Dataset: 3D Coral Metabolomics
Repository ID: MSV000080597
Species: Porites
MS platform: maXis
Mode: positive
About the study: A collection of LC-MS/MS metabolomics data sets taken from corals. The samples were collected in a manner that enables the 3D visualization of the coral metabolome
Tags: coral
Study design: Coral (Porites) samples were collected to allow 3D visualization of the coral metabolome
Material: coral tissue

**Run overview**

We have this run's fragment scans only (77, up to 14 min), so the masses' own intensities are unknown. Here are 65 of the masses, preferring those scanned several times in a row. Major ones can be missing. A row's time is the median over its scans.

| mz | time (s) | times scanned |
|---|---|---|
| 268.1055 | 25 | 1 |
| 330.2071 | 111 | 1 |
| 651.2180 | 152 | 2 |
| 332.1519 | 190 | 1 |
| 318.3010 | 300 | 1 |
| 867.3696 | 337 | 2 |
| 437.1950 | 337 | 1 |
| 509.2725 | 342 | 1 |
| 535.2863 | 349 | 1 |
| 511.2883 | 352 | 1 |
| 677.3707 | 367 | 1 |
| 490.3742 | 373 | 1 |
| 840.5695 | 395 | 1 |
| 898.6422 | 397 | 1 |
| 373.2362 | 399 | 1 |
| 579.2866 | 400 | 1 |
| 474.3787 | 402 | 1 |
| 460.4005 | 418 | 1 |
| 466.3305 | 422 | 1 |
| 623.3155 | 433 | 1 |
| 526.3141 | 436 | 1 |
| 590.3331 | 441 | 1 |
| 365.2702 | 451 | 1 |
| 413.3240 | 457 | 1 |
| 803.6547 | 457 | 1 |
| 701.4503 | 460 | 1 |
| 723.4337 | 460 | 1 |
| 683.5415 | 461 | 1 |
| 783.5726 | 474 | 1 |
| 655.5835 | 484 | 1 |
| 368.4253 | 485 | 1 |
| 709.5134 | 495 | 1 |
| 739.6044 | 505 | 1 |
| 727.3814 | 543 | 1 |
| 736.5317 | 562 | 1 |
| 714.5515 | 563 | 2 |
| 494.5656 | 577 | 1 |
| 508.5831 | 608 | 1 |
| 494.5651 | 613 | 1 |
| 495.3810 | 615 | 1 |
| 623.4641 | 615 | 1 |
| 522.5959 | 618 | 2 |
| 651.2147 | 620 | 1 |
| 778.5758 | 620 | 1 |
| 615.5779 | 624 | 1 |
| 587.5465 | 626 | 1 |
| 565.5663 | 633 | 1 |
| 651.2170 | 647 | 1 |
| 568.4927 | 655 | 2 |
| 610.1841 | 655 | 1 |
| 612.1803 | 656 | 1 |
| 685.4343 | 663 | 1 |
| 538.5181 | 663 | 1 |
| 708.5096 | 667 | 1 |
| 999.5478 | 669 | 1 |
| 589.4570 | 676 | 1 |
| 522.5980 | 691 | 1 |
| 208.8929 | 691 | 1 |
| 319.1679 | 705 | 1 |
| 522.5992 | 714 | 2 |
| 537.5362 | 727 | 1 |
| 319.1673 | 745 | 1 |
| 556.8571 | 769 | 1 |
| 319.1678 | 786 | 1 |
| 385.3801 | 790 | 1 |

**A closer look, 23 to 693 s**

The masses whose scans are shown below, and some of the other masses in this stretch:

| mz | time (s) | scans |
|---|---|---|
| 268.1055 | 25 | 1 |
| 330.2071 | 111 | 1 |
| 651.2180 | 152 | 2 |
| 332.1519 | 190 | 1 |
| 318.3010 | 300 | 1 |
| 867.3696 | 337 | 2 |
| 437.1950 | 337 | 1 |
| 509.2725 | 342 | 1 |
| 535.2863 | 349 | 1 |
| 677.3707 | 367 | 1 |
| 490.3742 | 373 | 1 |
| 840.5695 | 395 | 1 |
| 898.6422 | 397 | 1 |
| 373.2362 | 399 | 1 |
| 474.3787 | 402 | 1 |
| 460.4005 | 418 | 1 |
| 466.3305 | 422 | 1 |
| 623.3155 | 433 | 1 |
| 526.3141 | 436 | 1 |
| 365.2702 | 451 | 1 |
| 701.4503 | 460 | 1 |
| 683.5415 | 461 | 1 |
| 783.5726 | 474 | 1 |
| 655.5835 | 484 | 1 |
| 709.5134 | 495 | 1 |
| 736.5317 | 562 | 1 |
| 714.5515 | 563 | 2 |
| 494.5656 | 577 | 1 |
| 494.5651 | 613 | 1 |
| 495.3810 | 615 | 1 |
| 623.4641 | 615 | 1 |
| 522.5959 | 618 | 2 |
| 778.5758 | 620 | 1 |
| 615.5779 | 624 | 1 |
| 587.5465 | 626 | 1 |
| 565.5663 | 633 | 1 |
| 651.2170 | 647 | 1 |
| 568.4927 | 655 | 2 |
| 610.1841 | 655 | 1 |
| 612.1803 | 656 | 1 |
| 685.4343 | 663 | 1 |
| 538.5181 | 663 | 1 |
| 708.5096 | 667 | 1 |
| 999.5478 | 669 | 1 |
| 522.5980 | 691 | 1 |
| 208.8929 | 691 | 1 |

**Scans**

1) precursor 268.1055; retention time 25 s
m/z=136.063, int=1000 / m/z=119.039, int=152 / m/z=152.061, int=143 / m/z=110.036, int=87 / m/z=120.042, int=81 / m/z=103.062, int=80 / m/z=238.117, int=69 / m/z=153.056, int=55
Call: [M+H]+ of C10H13N5O4; best candidate, uncertain: Adenosine, Nc1ncnc2c1ncn2C1OC(CO)C(O)C1O. Likely class: Purine nucleosides.
Chance of each structure for C10H13N5O4 [M+H]+:
  Adenosine, Nc1ncnc2c1ncn2C1OC(CO)C(O)C1O, p=66%
  none of these, p=34%
Annotated peaks:
  110.036 = C4H4N3O+
  136.063 = C5H6N5+

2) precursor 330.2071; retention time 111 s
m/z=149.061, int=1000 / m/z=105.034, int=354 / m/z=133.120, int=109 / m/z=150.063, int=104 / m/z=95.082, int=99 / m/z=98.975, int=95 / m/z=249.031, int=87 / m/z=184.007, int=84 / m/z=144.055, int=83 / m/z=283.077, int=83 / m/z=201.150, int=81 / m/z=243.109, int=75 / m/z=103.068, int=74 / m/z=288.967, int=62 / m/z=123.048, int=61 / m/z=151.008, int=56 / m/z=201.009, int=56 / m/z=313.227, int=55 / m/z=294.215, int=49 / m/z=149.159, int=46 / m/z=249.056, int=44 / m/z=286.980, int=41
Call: Ion formula probably C20H28NO3+.

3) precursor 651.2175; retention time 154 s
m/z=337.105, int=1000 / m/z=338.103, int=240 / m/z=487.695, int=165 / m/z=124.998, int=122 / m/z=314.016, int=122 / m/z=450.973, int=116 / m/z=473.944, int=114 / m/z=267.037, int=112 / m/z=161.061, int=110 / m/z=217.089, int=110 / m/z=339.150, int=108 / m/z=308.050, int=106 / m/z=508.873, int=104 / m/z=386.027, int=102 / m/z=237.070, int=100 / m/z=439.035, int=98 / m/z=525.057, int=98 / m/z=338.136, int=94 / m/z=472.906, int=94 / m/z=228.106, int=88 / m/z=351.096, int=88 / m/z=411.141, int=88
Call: Ion formula probably C36H36NaO10+. Another ion of the same compound would help confirm this.
Annotated peaks:
  351.096 = C22H16NaO3+

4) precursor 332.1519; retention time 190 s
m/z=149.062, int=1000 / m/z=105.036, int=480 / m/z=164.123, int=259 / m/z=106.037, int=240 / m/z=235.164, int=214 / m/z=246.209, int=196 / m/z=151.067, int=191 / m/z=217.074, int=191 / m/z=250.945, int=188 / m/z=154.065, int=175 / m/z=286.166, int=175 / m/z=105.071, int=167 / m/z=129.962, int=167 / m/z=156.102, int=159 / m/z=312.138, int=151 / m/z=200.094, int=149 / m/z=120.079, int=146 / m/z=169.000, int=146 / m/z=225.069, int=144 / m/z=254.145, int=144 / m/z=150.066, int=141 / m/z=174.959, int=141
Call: Ion formula probably C18H22NO5+. This scan alone may not settle the call. Some main peaks are unassigned, so the spectrum may be mixed.

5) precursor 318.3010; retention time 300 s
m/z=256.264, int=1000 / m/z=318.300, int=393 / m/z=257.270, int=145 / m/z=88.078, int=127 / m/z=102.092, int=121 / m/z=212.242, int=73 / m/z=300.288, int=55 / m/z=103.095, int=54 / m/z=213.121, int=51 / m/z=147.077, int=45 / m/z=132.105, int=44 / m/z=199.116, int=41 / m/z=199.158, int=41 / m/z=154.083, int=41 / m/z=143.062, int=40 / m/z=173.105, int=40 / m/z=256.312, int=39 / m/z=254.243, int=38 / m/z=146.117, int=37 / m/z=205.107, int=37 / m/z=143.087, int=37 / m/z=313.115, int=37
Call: Ion C18H40NO3+, likely [M+H]+ of C18H39NO3; structure open. Likely class: Organonitrogen compounds.
Annotated peaks:
  102.092 = C5H12NO+
  256.264 = C16H34NO+ (C2H6O2 lost)
  300.288 = C18H38NO2+ (H2O lost)
  318.300 = precursor

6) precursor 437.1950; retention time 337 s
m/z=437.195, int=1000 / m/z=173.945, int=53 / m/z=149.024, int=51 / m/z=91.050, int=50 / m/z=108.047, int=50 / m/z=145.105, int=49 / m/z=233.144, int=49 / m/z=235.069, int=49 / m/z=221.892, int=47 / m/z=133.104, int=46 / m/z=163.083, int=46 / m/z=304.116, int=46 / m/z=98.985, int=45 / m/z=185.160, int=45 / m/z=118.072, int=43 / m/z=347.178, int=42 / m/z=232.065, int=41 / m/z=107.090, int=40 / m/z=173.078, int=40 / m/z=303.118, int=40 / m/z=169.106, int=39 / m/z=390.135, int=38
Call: Ion formula probably C24H30NaO6+. Another ion of the same compound would help confirm this.

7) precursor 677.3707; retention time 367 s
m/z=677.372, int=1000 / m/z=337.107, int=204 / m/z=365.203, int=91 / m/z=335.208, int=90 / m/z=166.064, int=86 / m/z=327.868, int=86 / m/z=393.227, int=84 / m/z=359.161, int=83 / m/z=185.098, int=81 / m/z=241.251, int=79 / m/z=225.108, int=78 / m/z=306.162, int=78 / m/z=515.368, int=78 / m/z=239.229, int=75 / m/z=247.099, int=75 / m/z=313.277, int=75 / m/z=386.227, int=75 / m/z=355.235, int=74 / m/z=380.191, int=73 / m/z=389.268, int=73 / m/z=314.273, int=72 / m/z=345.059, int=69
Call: Ion formula probably C31H58NaO14+. Another ion of the same compound would help confirm this.

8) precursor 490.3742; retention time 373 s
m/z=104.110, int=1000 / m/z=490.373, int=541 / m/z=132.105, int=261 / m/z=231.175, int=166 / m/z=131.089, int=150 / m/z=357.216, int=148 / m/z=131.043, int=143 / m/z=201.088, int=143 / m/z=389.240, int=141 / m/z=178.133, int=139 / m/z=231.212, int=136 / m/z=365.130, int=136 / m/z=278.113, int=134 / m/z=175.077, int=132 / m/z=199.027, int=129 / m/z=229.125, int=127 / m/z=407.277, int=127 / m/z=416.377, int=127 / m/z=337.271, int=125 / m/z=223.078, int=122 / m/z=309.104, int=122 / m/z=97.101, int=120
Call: Ion formula probably C26H52NO7+. Some main peaks are unassigned, so the spectrum may be mixed.

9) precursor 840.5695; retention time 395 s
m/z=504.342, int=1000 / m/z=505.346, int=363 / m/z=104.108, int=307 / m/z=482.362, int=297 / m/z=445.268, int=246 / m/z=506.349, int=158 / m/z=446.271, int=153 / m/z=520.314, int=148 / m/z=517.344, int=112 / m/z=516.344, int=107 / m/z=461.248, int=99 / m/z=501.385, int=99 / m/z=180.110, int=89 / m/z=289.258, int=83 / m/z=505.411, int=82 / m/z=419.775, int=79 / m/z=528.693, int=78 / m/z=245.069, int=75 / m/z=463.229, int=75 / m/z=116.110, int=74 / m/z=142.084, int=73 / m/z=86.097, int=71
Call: By mass alone: 104.108 C5H14NO+, 86.097 C5H12N+.

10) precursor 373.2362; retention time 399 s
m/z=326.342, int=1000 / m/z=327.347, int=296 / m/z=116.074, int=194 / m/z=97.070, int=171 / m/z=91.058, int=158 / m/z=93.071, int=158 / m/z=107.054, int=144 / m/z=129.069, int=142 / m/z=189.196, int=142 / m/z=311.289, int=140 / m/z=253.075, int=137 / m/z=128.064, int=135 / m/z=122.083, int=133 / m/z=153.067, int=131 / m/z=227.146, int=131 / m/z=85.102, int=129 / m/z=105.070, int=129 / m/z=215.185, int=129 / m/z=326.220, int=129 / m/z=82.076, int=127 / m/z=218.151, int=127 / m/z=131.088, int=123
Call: By mass alone: 105.070 C8H9+, 93.071 C7H9+, 85.102 C6H13+.

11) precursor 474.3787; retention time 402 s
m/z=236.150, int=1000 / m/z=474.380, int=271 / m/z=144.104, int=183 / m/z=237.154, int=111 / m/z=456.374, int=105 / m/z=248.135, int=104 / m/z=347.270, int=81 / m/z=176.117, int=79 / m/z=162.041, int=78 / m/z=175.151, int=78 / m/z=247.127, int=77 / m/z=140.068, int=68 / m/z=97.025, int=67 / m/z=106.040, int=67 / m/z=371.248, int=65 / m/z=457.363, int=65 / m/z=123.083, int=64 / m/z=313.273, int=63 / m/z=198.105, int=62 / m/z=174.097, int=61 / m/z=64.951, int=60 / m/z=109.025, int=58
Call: Ion formula probably C26H52NO6+.
Annotated peaks:
  236.150 = C10H22NO5+
  313.273 = C19H37O3+
  474.380 = precursor

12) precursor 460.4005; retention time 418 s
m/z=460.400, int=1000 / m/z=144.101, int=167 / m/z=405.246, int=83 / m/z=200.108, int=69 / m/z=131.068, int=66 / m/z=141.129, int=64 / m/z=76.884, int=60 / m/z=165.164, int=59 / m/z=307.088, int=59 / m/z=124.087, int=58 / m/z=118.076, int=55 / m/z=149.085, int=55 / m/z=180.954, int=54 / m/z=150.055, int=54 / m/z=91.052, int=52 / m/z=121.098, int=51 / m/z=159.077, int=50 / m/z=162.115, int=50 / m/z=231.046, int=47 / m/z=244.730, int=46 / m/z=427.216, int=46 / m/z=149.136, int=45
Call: By mass alone: 165.164 C12H21+.

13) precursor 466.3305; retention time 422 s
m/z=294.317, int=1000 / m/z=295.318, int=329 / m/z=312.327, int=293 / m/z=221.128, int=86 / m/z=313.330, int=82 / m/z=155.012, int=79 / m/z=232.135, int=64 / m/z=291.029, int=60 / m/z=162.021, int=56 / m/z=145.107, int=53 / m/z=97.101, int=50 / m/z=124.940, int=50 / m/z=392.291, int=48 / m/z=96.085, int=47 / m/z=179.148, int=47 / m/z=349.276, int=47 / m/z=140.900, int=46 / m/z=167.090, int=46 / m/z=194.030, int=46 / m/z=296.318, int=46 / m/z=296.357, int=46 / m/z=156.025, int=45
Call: Tentatively the lipid LPE O-18:1 (C23H48NO6P, [M+H]+).
Annotated peaks:
  97.101 = C7H13+
  232.135 = C14H18NO2+
  294.317 = C20H40N+
  312.327 = C20H42NO+
  349.276 = C22H37O3+
  392.291 = C20H43NO4P+ (C3H6O2 lost)

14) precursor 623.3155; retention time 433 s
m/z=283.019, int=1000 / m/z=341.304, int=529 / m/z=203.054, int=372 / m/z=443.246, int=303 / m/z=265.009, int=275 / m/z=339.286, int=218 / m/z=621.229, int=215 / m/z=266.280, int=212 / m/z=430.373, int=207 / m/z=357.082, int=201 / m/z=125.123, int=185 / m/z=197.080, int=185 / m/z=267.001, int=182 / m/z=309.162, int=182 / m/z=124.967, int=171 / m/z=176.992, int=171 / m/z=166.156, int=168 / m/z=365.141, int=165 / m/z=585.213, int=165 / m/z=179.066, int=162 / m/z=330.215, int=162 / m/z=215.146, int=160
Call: Tentatively the lipid LPI 18:0 (C27H53O12P, [M+Na]+). This scan alone may not settle the call.
Annotated peaks:
  176.992 = C3H7NaO5P+
  283.019 = C6H13NaO9P+
  339.286 = C19H40NaO3+
  341.304 = C21H41O3+

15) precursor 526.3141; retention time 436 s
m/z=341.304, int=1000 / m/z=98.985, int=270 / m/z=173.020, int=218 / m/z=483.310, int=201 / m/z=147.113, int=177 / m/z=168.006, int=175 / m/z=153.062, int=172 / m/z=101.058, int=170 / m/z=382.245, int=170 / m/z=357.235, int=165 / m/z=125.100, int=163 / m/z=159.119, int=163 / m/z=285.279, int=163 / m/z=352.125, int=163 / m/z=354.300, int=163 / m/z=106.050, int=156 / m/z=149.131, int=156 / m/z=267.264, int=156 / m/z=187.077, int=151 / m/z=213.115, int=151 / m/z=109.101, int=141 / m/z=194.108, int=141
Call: Tentatively the lipid LPS 18:0 (C24H48NO9P, [M+H]+).
Annotated peaks:
  98.985 = H4O4P+
  106.050 = C3H8NO3+
  109.101 = C8H13+
  168.006 = C3H7NO5P+
  173.020 = C3H10O6P+
  285.279 = C18H37O2+
  341.304 = C21H41O3+
  354.300 = C21H40NO3+
  483.310 = C23H48O8P+ (HNCO lost)

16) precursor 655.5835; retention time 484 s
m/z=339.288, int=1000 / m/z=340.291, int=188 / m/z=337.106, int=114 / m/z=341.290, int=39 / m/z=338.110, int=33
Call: Ion formula probably C38H80NaO6+. This scan alone may not settle the call.

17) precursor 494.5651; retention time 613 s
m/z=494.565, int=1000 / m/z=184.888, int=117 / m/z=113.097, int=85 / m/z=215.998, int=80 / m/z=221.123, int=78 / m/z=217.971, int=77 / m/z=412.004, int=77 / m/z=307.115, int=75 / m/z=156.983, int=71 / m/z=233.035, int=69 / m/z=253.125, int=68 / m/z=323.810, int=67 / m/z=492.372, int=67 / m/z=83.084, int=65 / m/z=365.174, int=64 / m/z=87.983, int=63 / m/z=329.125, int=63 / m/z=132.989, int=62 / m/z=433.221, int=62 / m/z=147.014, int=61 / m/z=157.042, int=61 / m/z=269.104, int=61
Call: Ion formula probably C34H72N+. This scan alone may not settle the call.

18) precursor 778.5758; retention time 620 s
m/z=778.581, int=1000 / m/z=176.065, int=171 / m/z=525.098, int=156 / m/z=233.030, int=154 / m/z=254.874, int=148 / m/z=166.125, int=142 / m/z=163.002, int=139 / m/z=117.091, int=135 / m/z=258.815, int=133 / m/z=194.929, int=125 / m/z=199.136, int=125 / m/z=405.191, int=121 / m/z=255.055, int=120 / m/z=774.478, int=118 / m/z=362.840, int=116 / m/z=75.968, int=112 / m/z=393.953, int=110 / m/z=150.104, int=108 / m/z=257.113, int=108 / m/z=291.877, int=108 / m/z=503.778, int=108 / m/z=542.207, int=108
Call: Ion formula probably C43H81NNaO9+. Another ion of the same compound would help confirm this.

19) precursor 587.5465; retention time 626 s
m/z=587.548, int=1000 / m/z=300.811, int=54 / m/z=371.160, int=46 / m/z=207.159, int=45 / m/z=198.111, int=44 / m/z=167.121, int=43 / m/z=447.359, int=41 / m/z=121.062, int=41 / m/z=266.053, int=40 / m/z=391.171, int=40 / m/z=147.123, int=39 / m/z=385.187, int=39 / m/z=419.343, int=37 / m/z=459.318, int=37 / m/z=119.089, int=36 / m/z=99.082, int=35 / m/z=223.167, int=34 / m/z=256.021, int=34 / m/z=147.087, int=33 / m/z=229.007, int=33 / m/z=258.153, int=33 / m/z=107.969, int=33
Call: Ion formula probably C36H72N2NaO2+. Another ion of the same compound would help confirm this.

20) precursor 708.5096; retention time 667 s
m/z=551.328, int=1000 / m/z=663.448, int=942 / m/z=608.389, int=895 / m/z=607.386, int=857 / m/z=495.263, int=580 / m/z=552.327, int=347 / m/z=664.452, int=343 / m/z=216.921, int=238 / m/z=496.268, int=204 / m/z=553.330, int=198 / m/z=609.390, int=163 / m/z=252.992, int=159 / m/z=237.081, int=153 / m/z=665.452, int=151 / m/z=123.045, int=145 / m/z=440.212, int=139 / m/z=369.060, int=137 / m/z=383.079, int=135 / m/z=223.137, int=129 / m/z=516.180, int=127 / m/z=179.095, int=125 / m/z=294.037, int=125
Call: Neutral losses: C2H7N to 663.448. By mass alone: 123.045 C7H7O2+.

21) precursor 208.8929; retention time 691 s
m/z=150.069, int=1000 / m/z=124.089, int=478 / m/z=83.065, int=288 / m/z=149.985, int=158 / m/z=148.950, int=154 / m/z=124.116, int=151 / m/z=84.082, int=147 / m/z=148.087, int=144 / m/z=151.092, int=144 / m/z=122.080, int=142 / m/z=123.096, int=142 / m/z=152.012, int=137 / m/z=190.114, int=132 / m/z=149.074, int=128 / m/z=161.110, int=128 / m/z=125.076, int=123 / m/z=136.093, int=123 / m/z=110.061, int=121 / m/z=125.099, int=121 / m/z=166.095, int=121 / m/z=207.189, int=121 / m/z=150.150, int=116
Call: Unknown.

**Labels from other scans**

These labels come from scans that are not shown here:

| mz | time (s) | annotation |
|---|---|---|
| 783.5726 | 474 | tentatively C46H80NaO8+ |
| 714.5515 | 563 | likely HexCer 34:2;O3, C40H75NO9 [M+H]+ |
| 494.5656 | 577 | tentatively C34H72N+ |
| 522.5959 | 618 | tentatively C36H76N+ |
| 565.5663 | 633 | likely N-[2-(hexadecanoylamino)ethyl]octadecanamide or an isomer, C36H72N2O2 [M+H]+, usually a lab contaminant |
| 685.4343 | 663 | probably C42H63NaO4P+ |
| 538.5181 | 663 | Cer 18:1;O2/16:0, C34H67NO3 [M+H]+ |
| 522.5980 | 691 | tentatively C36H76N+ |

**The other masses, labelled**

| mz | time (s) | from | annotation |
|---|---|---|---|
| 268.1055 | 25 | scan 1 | tentatively Adenosine, C10H13N5O4 [M+H]+ |
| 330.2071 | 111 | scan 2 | tentatively C20H28NO3+ |
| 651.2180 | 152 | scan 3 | tentatively C36H36NaO10+ |
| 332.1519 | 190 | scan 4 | tentatively C18H22NO5+ (the spectrum may be mixed) |
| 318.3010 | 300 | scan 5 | probably C18H39NO3 [M+H]+ |
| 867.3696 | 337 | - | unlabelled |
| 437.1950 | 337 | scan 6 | tentatively C24H30NaO6+ |
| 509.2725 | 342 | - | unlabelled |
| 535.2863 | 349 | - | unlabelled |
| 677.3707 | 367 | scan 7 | tentatively C31H58NaO14+ |
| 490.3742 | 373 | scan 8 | tentatively C26H52NO7+ (the spectrum may be mixed) |
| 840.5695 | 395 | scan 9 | unlabelled |
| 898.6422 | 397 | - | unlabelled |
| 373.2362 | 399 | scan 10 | unlabelled |
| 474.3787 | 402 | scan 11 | tentatively C26H52NO6+ |
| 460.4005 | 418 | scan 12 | unlabelled |
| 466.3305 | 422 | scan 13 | tentatively LPE O-18:1, C23H48NO6P [M+H]+ |
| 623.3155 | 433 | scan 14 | tentatively LPI 18:0, C27H53O12P [M+Na]+ |
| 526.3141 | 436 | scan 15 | tentatively LPS 18:0, C24H48NO9P [M+H]+ |
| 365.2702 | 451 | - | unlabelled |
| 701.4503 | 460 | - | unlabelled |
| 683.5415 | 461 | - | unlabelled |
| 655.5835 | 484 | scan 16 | tentatively C38H80NaO6+ |
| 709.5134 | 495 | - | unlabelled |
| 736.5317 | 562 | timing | probably [M+Na]+ of the molecule that gives 714.5515 (likely HexCer 34:2;O3) |
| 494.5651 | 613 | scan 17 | tentatively C34H72N+ |
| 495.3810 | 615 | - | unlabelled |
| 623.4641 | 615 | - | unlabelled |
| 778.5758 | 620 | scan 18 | tentatively C43H81NNaO9+ |
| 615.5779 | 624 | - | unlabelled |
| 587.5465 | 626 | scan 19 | tentatively C36H72N2NaO2+ |
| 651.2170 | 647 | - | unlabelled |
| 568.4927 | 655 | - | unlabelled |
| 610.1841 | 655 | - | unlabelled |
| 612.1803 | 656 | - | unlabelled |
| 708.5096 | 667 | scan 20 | unlabelled |
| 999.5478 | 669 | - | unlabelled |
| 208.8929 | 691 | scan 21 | unlabelled |

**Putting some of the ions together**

- At 563 s, 2 masses probably come from one molecule, likely HexCer 34:2;O3 (C40H75NO9): 714.5515 [M+H]+ and 736.5317 [M+Na]+.